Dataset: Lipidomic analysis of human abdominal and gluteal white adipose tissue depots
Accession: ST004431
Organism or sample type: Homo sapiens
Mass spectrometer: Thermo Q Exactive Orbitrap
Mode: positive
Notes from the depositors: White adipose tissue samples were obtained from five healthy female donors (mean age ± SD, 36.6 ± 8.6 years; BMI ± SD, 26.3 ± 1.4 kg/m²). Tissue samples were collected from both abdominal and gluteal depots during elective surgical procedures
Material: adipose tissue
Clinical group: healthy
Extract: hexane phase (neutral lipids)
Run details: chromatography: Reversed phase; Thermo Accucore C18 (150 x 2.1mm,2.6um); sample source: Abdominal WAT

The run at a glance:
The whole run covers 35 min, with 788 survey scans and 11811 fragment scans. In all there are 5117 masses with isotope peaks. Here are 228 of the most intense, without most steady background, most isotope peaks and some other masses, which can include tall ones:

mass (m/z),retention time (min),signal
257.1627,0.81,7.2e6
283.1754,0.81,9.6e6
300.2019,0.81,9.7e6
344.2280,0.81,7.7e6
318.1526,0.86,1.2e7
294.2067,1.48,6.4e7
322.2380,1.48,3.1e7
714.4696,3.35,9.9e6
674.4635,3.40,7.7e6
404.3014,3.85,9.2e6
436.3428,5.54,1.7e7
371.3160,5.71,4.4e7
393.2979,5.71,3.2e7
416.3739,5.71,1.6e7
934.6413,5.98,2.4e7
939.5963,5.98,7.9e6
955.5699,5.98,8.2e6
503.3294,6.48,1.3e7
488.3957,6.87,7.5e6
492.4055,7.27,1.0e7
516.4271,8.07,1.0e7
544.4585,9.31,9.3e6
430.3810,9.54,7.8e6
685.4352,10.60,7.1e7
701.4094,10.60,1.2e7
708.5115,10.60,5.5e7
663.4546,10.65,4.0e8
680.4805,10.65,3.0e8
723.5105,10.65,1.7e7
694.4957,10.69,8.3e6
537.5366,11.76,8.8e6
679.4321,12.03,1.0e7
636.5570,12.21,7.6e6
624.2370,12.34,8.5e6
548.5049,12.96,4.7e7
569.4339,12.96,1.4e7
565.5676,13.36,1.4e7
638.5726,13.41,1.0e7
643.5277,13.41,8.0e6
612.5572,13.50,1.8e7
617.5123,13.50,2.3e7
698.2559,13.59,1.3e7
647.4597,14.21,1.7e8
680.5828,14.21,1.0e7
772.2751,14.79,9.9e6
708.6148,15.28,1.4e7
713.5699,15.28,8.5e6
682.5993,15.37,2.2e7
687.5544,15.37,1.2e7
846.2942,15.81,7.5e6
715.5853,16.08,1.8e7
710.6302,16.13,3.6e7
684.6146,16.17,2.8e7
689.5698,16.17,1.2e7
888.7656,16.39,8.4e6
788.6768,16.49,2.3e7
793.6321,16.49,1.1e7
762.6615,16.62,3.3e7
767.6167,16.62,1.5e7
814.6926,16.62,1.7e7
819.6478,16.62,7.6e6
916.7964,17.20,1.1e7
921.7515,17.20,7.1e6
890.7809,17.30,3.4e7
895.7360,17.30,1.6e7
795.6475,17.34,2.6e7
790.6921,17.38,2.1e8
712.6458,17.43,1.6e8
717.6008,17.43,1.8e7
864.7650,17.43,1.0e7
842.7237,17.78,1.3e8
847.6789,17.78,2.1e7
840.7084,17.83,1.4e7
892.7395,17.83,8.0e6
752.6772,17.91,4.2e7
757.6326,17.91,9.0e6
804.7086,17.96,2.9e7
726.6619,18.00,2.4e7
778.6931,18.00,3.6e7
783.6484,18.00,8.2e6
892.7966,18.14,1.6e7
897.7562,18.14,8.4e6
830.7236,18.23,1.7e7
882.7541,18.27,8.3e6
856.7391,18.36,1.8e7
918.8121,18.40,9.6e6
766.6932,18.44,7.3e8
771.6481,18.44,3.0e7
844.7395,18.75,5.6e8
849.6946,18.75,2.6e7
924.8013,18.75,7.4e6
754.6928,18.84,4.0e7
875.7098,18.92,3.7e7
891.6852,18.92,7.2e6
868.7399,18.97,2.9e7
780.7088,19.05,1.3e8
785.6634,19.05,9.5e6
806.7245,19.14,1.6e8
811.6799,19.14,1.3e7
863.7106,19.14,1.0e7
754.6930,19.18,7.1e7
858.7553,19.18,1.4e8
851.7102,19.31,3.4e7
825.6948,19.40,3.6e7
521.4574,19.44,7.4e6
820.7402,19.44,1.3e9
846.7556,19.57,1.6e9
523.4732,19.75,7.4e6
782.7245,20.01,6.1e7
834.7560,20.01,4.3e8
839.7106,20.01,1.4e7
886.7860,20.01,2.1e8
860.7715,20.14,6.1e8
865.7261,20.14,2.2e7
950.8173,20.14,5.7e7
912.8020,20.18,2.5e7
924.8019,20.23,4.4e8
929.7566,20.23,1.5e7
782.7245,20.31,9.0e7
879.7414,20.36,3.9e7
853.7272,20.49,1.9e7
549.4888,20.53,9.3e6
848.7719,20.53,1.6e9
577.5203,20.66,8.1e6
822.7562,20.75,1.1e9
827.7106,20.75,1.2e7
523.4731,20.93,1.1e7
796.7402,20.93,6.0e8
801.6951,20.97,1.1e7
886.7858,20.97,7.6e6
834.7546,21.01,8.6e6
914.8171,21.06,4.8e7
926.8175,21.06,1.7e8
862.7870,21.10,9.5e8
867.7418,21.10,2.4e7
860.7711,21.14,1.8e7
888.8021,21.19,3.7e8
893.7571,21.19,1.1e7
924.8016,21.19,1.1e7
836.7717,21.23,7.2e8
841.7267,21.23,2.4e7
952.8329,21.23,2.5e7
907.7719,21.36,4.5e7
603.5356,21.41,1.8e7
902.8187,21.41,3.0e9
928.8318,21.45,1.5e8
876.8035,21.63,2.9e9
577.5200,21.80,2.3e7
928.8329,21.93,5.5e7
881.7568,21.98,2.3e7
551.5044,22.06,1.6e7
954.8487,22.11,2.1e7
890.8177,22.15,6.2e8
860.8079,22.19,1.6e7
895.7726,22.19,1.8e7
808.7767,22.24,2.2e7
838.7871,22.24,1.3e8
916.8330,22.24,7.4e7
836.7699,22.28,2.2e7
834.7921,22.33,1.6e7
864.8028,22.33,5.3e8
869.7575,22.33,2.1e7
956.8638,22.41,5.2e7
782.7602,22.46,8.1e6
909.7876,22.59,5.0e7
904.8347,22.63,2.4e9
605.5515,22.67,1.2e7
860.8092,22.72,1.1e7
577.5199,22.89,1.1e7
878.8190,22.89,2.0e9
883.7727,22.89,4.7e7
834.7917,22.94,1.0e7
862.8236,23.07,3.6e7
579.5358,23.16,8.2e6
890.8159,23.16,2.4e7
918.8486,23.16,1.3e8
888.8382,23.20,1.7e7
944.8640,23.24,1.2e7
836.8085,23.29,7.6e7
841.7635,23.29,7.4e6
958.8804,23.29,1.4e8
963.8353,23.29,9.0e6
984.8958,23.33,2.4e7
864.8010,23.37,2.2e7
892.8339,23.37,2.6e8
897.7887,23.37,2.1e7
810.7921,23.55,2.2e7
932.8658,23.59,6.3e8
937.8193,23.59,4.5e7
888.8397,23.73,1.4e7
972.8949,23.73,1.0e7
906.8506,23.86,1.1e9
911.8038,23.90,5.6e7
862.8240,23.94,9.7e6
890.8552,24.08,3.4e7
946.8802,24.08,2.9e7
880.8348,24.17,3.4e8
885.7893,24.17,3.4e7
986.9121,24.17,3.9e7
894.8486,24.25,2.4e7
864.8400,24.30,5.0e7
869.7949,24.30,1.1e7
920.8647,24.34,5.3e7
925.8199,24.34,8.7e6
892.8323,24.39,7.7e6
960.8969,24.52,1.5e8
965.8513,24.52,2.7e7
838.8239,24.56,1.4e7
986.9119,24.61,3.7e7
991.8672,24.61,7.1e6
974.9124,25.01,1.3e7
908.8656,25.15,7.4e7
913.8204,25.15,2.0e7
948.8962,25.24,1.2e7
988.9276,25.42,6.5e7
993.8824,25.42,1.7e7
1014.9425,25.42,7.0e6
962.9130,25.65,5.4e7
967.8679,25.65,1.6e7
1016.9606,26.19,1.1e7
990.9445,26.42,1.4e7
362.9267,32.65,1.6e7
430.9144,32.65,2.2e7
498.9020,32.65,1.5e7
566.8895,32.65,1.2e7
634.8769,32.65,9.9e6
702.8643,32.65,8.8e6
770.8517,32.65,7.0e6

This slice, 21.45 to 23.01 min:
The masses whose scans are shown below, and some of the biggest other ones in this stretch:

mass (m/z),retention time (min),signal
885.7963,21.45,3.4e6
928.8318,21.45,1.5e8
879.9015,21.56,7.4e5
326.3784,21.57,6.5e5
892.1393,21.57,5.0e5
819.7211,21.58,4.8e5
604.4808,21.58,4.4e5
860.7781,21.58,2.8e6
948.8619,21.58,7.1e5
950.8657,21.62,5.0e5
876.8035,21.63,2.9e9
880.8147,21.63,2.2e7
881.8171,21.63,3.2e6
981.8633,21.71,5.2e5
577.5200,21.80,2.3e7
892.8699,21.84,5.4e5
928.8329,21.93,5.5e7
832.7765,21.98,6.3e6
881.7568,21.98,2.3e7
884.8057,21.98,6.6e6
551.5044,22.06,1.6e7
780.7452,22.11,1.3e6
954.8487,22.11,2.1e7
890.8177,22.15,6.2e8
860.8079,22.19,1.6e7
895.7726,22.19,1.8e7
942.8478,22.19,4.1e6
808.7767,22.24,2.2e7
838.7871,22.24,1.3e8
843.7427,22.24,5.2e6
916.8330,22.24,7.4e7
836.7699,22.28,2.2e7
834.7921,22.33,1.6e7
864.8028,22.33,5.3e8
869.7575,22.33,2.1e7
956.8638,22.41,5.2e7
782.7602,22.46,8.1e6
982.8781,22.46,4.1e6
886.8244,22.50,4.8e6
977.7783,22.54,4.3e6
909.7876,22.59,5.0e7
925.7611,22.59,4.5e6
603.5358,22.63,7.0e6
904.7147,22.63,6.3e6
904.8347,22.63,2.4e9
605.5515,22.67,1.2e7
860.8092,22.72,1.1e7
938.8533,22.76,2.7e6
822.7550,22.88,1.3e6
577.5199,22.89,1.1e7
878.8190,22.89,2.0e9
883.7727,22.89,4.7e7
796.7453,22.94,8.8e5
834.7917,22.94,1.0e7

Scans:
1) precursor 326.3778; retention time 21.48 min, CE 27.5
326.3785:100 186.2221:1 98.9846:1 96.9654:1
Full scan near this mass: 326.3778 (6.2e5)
Ion formula probably C22H48N+.

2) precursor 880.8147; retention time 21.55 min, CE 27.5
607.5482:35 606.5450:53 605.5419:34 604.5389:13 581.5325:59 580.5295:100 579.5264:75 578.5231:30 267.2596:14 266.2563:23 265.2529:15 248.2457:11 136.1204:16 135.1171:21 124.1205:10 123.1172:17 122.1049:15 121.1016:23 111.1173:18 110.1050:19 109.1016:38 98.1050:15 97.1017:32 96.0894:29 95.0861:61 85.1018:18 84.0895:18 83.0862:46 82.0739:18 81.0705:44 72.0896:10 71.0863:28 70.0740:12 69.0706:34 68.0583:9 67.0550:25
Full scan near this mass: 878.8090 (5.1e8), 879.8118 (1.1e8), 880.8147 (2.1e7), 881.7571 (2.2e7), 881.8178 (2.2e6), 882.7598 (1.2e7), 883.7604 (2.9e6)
Low-mass fragments fit 111.1173 C8H15+, 109.1016 C8H13+, 97.1017 C7H13+, 95.0861 C7H11+, 85.1018 C6H13+, 83.0862 C6H11+, 81.0705 C6H9+, 71.0863 C5H11+, 69.0706 C5H9+, 67.0550 C5H7+.

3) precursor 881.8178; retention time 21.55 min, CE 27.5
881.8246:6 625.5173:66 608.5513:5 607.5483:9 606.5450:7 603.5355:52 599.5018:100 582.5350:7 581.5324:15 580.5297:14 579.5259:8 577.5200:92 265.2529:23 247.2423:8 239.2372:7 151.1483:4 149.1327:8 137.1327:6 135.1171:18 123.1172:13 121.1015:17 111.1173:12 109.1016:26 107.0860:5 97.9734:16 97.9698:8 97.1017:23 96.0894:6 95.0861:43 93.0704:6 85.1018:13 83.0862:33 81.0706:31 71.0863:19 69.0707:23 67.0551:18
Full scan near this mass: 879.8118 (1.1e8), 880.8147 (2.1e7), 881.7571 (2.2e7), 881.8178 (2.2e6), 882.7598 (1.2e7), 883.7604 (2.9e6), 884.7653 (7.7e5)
Low-mass fragments fit 149.1327 C11H17+, 137.1327 C10H17+, 111.1173 C8H15+, 109.1016 C8H13+, 107.0860 C8H11+, 97.1017 C7H13+, 95.0861 C7H11+, 93.0704 C7H9+, 85.1018 C6H13+, 83.0862 C6H11+, 81.0706 C6H9+, 71.0863 C5H11+, 69.0707 C5H9+, 67.0551 C5H7+. The spectrum may be mixed.

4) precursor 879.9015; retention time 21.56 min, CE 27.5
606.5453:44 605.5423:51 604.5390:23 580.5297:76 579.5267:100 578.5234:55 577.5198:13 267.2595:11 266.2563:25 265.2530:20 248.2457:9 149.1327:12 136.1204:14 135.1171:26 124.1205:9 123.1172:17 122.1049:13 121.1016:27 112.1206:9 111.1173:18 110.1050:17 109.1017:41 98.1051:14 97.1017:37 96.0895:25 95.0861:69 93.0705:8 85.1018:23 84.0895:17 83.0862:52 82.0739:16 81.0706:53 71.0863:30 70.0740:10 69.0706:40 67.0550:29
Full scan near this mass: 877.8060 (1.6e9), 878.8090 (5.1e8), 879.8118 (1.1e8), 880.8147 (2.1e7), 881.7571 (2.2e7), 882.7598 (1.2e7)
Low-mass fragments fit 149.1327 C11H17+, 111.1173 C8H15+, 109.1017 C8H13+, 97.1017 C7H13+, 95.0861 C7H11+, 93.0705 C7H9+, 85.1018 C6H13+, 83.0862 C6H11+, 81.0706 C6H9+, 71.0863 C5H11+, 69.0706 C5H9+, 67.0550 C5H7+. The spectrum may be mixed.

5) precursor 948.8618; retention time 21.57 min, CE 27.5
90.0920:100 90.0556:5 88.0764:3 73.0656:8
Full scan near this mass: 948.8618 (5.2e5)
Low-mass fragments fit 90.0920 C4H12NO+, 73.0656 C4H9O+.

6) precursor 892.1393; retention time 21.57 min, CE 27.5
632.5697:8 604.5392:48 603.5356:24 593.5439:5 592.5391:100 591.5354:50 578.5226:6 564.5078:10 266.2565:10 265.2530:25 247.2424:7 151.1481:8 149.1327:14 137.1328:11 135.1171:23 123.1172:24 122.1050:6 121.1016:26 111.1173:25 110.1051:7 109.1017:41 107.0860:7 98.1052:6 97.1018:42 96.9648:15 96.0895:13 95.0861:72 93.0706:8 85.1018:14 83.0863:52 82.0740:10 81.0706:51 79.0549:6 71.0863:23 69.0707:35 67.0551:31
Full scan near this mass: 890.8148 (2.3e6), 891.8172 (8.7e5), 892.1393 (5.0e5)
Low-mass fragments fit 149.1327 C11H17+, 137.1328 C10H17+, 111.1173 C8H15+, 109.1017 C8H13+, 107.0860 C8H11+, 97.1018 C7H13+, 95.0861 C7H11+, 93.0706 C7H9+, 85.1018 C6H13+, 83.0863 C6H11+, 81.0706 C6H9+, 79.0549 C6H7+, 71.0863 C5H11+, 69.0707 C5H9+, 67.0551 C5H7+. The spectrum may be mixed.

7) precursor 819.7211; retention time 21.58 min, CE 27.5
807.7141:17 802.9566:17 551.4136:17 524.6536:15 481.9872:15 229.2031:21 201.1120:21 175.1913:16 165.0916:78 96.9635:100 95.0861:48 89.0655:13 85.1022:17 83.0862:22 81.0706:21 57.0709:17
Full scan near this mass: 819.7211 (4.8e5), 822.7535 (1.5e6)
Low-mass fragments fit 95.0861 C7H11+, 83.0862 C6H11+, 81.0706 C6H9+.

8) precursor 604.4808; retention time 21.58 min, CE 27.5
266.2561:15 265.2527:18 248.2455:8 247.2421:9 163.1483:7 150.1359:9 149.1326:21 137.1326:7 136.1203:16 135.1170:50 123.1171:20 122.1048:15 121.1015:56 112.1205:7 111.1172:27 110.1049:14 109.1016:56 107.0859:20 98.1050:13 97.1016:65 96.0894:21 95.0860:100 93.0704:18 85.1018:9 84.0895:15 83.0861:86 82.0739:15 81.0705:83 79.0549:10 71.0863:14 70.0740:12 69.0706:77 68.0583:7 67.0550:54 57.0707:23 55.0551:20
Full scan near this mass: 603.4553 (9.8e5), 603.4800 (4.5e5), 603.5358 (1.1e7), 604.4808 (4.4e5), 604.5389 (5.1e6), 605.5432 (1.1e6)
Low-mass fragments fit 111.1172 C8H15+, 109.1016 C8H13+, 107.0859 C8H11+, 97.1016 C7H13+, 95.0860 C7H11+, 93.0704 C7H9+, 85.1018 C6H13+, 83.0861 C6H11+, 81.0705 C6H9+, 79.0549 C6H7+, 71.0863 C5H11+, 69.0706 C5H9+, 67.0550 C5H7+, 57.0707 C4H9+, 55.0551 C4H7+. The spectrum may be mixed.

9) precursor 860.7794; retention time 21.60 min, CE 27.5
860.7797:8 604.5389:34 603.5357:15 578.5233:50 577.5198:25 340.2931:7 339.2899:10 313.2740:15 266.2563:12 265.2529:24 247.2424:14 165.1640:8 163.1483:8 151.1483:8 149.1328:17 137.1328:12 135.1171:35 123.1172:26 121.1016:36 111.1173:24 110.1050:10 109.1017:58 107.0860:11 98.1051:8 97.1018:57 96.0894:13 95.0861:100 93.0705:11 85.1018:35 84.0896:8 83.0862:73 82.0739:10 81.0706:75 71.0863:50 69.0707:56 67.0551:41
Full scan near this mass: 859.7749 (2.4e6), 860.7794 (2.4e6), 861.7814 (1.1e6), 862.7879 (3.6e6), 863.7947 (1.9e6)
Ion formula probably C55H103O6+.

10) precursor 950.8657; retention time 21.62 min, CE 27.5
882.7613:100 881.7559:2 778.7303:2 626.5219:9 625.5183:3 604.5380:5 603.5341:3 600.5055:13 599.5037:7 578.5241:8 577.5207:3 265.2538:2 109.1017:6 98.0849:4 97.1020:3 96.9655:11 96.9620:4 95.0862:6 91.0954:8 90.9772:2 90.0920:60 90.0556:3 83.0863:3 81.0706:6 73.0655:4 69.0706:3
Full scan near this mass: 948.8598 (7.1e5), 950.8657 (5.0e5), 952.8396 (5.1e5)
Low-mass fragments fit 109.1017 C8H13+, 95.0862 C7H11+, 90.0920 C4H12NO+, 81.0706 C6H9+.

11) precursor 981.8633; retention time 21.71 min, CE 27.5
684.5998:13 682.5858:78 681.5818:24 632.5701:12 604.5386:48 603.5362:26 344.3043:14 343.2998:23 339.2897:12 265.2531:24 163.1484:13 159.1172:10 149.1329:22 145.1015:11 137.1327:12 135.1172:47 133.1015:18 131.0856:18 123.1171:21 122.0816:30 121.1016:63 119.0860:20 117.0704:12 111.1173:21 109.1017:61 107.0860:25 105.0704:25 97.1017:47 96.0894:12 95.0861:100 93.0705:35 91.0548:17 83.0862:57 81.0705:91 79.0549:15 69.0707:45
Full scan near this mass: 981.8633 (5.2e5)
Ion C62H113N2O6+; neutral C62H109NO6, RDBE 9; structure open.
Peak formulas, by exact mass: 69.0707: C5H9+ | 79.0549: C6H7+ | 81.0705: C6H9+ | 83.0862: C6H11+ | 91.0548: C7H7+ | 93.0705: C7H9+ | 95.0861: C7H11+ | 97.1017: C7H13+ | 105.0704: C8H9+ | 107.0860: C8H11+ | 109.1017: C8H13+ | 111.1173: C8H15+ | 117.0704: C9H9+ | 119.0860: C9H11+ | 122.0816: C4H12NO3+ | 131.0856: C10H11+ | 133.1015: C10H13+ | 137.1327: C10H17+ | 145.1015: C11H13+ | 149.1329: C11H17+ | 159.1172: C12H15+ | 163.1484: C12H19+ | 265.2531: C18H33O+ | 603.5362: C39H71O4+ | 681.5818: C40H77N2O6+

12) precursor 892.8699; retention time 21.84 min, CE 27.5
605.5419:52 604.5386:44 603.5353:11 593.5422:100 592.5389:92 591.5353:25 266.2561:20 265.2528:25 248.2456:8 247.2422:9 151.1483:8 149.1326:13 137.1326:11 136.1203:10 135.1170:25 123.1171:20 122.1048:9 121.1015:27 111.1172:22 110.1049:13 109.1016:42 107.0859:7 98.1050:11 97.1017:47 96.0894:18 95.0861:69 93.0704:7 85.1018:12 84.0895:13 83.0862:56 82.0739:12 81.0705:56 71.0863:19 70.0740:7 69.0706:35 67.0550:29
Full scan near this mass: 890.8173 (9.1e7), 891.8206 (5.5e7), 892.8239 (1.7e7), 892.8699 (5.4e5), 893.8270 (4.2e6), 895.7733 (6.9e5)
Ion formula probably C57H114NO5+. (p = 0.76) The spectrum may be mixed.
Peak formulas, by exact mass: 67.0550: C5H7+ | 69.0706: C5H9+ | 71.0863: C5H11+ | 81.0705: C6H9+ | 83.0862: C6H11+ | 85.1018: C6H13+ | 93.0704: C7H9+ | 95.0861: C7H11+ | 97.1017: C7H13+ | 107.0859: C8H11+ | 109.1016: C8H13+ | 111.1172: C8H15+ | 137.1326: C10H17+ | 149.1326: C11H17+ | 151.1483: C11H19+

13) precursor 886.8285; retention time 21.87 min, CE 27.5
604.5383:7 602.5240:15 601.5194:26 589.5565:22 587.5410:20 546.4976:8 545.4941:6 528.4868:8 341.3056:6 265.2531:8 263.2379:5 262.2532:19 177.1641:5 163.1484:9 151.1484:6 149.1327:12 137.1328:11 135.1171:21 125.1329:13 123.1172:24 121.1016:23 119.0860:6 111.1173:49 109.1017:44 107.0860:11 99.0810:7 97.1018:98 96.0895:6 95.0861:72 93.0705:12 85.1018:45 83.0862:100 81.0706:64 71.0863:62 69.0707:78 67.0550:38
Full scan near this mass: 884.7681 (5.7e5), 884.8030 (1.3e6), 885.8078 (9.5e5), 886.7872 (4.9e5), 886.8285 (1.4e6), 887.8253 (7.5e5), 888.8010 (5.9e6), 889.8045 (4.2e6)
Low-mass fragments fit 163.1484 C12H19+, 151.1484 C11H19+, 149.1327 C11H17+, 137.1328 C10H17+, 125.1329 C9H17+, 119.0860 C9H11+, 111.1173 C8H15+, 109.1017 C8H13+, 107.0860 C8H11+, 99.0810 C6H11O+, 97.1018 C7H13+, 95.0861 C7H11+, 93.0705 C7H9+, 85.1018 C6H13+, 83.0862 C6H11+, 81.0706 C6H9+, 71.0863 C5H11+, 69.0707 C5H9+, 67.0550 C5H7+.

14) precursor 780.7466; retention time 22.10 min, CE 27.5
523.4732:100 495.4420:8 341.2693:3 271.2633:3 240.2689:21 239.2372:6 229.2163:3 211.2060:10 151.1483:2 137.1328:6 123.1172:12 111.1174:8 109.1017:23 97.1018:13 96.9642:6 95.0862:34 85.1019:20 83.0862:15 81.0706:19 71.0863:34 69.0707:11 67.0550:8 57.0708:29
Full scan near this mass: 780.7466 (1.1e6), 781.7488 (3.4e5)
The ion is C49H98NO5+. (p = 0.94). Class: Glycerolipids.
Peak formulas, by exact mass: 57.0708: C4H9+ | 67.0550: C5H7+ | 69.0707: C5H9+ | 71.0863: C5H11+ | 81.0706: C6H9+ | 83.0862: C6H11+ | 85.1019: C6H13+ | 95.0862: C7H11+ | 97.1018: C7H13+ | 109.1017: C8H13+ | 111.1174: C8H15+ | 137.1328: C10H17+ | 211.2060: C14H27O+ | 239.2372: C16H31O+ | 240.2689: C16H34N+ | 495.4420: C31H59O4+ | 523.4732: C33H63O4+

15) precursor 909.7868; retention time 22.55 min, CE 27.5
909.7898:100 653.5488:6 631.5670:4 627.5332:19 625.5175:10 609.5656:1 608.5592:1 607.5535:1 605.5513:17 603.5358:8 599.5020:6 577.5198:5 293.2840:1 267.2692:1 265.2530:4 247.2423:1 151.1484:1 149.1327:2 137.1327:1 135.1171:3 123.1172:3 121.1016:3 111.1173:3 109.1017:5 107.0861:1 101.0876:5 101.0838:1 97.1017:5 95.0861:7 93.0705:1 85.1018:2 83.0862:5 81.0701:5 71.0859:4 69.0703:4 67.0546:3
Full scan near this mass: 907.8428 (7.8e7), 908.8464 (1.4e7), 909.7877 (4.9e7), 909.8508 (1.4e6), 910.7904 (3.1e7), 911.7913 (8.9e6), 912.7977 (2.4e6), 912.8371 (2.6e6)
Ion formula probably C57H106NaO6+.
Peak formulas, by exact mass: 67.0546: C5H7+ | 69.0703: C5H9+ | 71.0859: C5H11+ | 81.0701: C6H9+ | 83.0862: C6H11+ | 85.1018: C6H13+ | 93.0705: C7H9+ | 95.0861: C7H11+ | 97.1017: C7H13+ | 109.1017: C8H13+ | 111.1173: C8H15+ | 137.1327: C10H17+ | 149.1327: C11H17+ | 247.2423: C18H31+ | 265.2530: C18H33O+ | 599.5020: C37H68NaO4+ | 609.5656: C42H73O2+ | 625.5175: C39H70NaO4+ | 627.5332: C39H72NaO4+ | 653.5488: C41H74NaO4+ | 909.7898: C57H106NaO6+ precursor

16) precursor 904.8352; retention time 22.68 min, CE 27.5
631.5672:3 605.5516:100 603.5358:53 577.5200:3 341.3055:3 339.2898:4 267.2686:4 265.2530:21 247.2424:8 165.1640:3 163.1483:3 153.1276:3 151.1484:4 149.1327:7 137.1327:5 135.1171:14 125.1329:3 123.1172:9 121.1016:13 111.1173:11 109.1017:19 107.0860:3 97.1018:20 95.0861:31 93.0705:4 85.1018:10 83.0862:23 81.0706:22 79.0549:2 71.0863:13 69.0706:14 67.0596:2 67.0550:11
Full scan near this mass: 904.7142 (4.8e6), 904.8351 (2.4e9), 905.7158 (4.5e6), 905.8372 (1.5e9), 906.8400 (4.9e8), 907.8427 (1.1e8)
Elutes with scan 15, and the two masses fit one molecule, C57H106O6, as [M+Na]+ there and [M+NH4]+ here. Level 3: TG 54:2 | C57H106O6 | [M+NH4]+. Sum composition; the individual chains are not resolved.
Peak formulas, by exact mass: 67.0550: C5H7+ | 69.0706: C5H9+ | 71.0863: C5H11+ | 81.0706: C6H9+ | 83.0862: C6H11+ | 85.1018: C6H13+ | 95.0861: C7H11+ | 97.1018: C7H13+ | 109.1017: C8H13+ | 111.1173: C8H15+ | 137.1327: C10H17+ | 149.1327: C11H17+ | 247.2424: C18H31+ | 265.2530: C18H33O+ | 603.5358: C39H71O4+ | 605.5516: C39H73O4+

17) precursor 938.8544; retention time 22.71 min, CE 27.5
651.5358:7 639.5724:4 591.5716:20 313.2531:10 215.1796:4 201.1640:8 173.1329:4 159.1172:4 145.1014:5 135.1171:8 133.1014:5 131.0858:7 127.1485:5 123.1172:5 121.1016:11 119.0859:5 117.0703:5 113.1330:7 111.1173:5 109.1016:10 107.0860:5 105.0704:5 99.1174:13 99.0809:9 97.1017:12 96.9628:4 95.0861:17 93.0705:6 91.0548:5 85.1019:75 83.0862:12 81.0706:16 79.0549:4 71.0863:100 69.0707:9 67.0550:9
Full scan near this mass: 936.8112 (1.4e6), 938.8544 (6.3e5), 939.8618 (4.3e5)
The ion is C61H112NO5+. Another ion of the same compound would help confirm this. (p = 0.94).
Peak formulas, by exact mass: 67.0550: C5H7+ | 69.0707: C5H9+ | 71.0863: C5H11+ | 79.0549: C6H7+ | 81.0706: C6H9+ | 83.0862: C6H11+ | 85.1019: C6H13+ | 91.0548: C7H7+ | 93.0705: C7H9+ | 95.0861: C7H11+ | 97.1017: C7H13+ | 99.0809: C6H11O+ | 99.1174: C7H15+ | 105.0704: C8H9+ | 107.0860: C8H11+ | 109.1016: C8H13+ | 111.1173: C8H15+ | 113.1330: C8H17+ | 117.0703: C9H9+ | 119.0859: C9H11+ | 127.1485: C9H19+ | 131.0858: C10H11+ | 133.1014: C10H13+ | 145.1014: C11H13+ | 159.1172: C12H15+ | 173.1329: C13H17+ | 201.1640: C15H21+ | 215.1796: C16H23+ | 313.2531: C22H33O+ | 639.5724: C43H75O3+

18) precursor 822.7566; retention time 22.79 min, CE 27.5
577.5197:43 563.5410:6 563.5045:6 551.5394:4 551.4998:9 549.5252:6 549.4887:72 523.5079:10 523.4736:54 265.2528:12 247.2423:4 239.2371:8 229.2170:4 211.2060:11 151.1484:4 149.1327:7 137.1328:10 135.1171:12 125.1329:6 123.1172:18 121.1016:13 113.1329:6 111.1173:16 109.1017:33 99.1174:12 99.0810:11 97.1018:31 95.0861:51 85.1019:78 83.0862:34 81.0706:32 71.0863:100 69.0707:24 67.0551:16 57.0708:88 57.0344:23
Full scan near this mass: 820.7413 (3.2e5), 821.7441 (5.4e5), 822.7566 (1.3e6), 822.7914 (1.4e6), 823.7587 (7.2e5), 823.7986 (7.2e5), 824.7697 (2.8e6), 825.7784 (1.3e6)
Likely formula C51H96O6 ([M+NH4]+, ion C51H100NO6+). (p = 0.96). Class: Glycerolipids.
Peak formulas, by exact mass: 57.0344: C3H5O+ | 57.0708: C4H9+ | 67.0551: C5H7+ | 69.0707: C5H9+ | 71.0863: C5H11+ | 81.0706: C6H9+ | 83.0862: C6H11+ | 85.1019: C6H13+ | 95.0861: C7H11+ | 97.1018: C7H13+ | 99.0810: C6H11O+ | 99.1174: C7H15+ | 109.1017: C8H13+ | 111.1173: C8H15+ | 113.1329: C8H17+ | 125.1329: C9H17+ | 137.1328: C10H17+ | 149.1327: C11H17+ | 151.1484: C11H19+ | 211.2060: C14H27O+ | 247.2423: C18H31+ | 523.4736: C33H63O4+ | 549.4887: C35H65O4+ | 549.5252: C36H69O3+ | 563.5045: C36H67O4+ | 563.5410: C37H71O3+

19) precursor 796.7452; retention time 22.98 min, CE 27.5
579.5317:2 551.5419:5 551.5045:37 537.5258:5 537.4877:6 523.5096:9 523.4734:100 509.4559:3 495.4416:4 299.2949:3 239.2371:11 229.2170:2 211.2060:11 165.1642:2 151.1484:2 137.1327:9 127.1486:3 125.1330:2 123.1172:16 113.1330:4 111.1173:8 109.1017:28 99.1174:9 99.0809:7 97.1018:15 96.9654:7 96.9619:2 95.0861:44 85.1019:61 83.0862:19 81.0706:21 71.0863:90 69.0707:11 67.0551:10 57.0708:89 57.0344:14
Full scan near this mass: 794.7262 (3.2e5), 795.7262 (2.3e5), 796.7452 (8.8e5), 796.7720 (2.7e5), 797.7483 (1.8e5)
Low-mass fragments fit 137.1327 C10H17+, 111.1173 C8H15+, 109.1017 C8H13+, 99.1174 C7H15+, 99.0809 C6H11O+, 97.1018 C7H13+, 95.0861 C7H11+, 85.1019 C6H13+, 83.0862 C6H11+, 81.0706 C6H9+, 71.0863 C5H11+, 69.0707 C5H9+, 67.0551 C5H7+.

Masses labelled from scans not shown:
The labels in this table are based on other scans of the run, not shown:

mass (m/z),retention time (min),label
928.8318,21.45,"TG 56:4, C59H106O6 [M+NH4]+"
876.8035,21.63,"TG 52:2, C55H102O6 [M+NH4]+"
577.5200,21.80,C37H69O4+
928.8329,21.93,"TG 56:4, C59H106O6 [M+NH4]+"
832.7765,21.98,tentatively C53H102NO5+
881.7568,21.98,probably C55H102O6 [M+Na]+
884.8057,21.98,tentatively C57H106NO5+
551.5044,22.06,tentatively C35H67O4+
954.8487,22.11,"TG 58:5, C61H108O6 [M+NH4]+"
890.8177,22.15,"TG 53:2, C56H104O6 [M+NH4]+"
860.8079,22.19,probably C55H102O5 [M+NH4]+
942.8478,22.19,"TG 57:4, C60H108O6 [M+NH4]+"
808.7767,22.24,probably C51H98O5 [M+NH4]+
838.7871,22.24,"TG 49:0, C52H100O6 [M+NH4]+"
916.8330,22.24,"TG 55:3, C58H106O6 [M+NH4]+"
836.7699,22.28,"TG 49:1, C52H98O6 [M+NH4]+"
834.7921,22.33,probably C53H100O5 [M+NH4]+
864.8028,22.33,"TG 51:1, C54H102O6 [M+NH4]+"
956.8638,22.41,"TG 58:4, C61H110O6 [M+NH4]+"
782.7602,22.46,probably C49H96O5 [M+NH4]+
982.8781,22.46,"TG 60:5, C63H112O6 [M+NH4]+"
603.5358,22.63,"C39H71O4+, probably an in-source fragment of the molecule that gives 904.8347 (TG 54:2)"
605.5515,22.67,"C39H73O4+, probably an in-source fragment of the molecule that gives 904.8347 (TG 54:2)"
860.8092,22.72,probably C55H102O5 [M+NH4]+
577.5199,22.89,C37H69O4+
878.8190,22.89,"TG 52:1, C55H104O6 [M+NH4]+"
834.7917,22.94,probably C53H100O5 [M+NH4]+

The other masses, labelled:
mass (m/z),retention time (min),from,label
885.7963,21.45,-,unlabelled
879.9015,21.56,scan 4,unlabelled
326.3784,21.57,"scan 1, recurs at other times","tentatively C22H48N+ (perhaps background, or a peak's tail)"
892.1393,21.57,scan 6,unlabelled
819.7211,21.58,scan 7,unlabelled
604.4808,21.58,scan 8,unlabelled
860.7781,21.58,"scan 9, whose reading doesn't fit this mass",unlabelled
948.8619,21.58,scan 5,unlabelled
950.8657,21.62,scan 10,unlabelled
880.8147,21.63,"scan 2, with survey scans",probably an isotope peak of 876.8035
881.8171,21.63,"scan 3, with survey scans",probably an isotope peak of 876.8035
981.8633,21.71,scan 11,C62H113N2O6+
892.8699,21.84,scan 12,tentatively C57H114NO5+ (the spectrum may be mixed)
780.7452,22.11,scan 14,C49H98NO5+
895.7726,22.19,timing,probably [M+Na]+ of the molecule that gives 890.8177 (TG 53:2)
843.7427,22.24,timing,probably [M+Na]+ of the molecule that gives 838.7871 (TG 49:0)
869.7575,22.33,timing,probably [M+Na]+ of the molecule that gives 864.8028 (TG 51:1)
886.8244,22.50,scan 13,unlabelled
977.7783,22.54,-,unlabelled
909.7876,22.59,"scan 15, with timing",probably [M+Na]+ of the molecule that gives 904.8347 (TG 54:2)
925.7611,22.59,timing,probably [M+K]+ of the molecule that gives 904.8347 (TG 54:2)
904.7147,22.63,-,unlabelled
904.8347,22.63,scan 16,"TG 54:2, C57H106O6 [M+NH4]+"
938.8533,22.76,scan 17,probably C61H112NO5+
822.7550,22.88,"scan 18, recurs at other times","probably C51H96O6 [M+NH4]+ (perhaps background, or a peak's tail)"
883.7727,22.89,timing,probably [M+Na]+ of the molecule that gives 878.8190 (TG 52:1)
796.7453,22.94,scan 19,unlabelled

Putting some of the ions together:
- At 22.15 min, 2 masses probably come from one molecule, TG 53:2 (C56H104O6): 890.8177 [M+NH4]+ and 895.7726 [M+Na]+.
- At 22.24 min, 2 masses probably come from one molecule, TG 49:0 (C52H100O6): 838.7871 [M+NH4]+ and 843.7427 [M+Na]+.
- At 22.33 min, 2 masses probably come from one molecule, TG 51:1 (C54H102O6): 864.8028 [M+NH4]+ and 869.7575 [M+Na]+.
- At 22.63 min, 5 masses probably come from one molecule, TG 54:2 (C57H106O6): 904.8347 [M+NH4]+, 909.7876 [M+Na]+, 925.7611 [M+K]+, 603.5358 fragment and 605.5515 fragment.
- At 22.89 min, 2 masses probably come from one molecule, TG 52:1 (C55H104O6): 878.8190 [M+NH4]+ and 883.7727 [M+Na]+.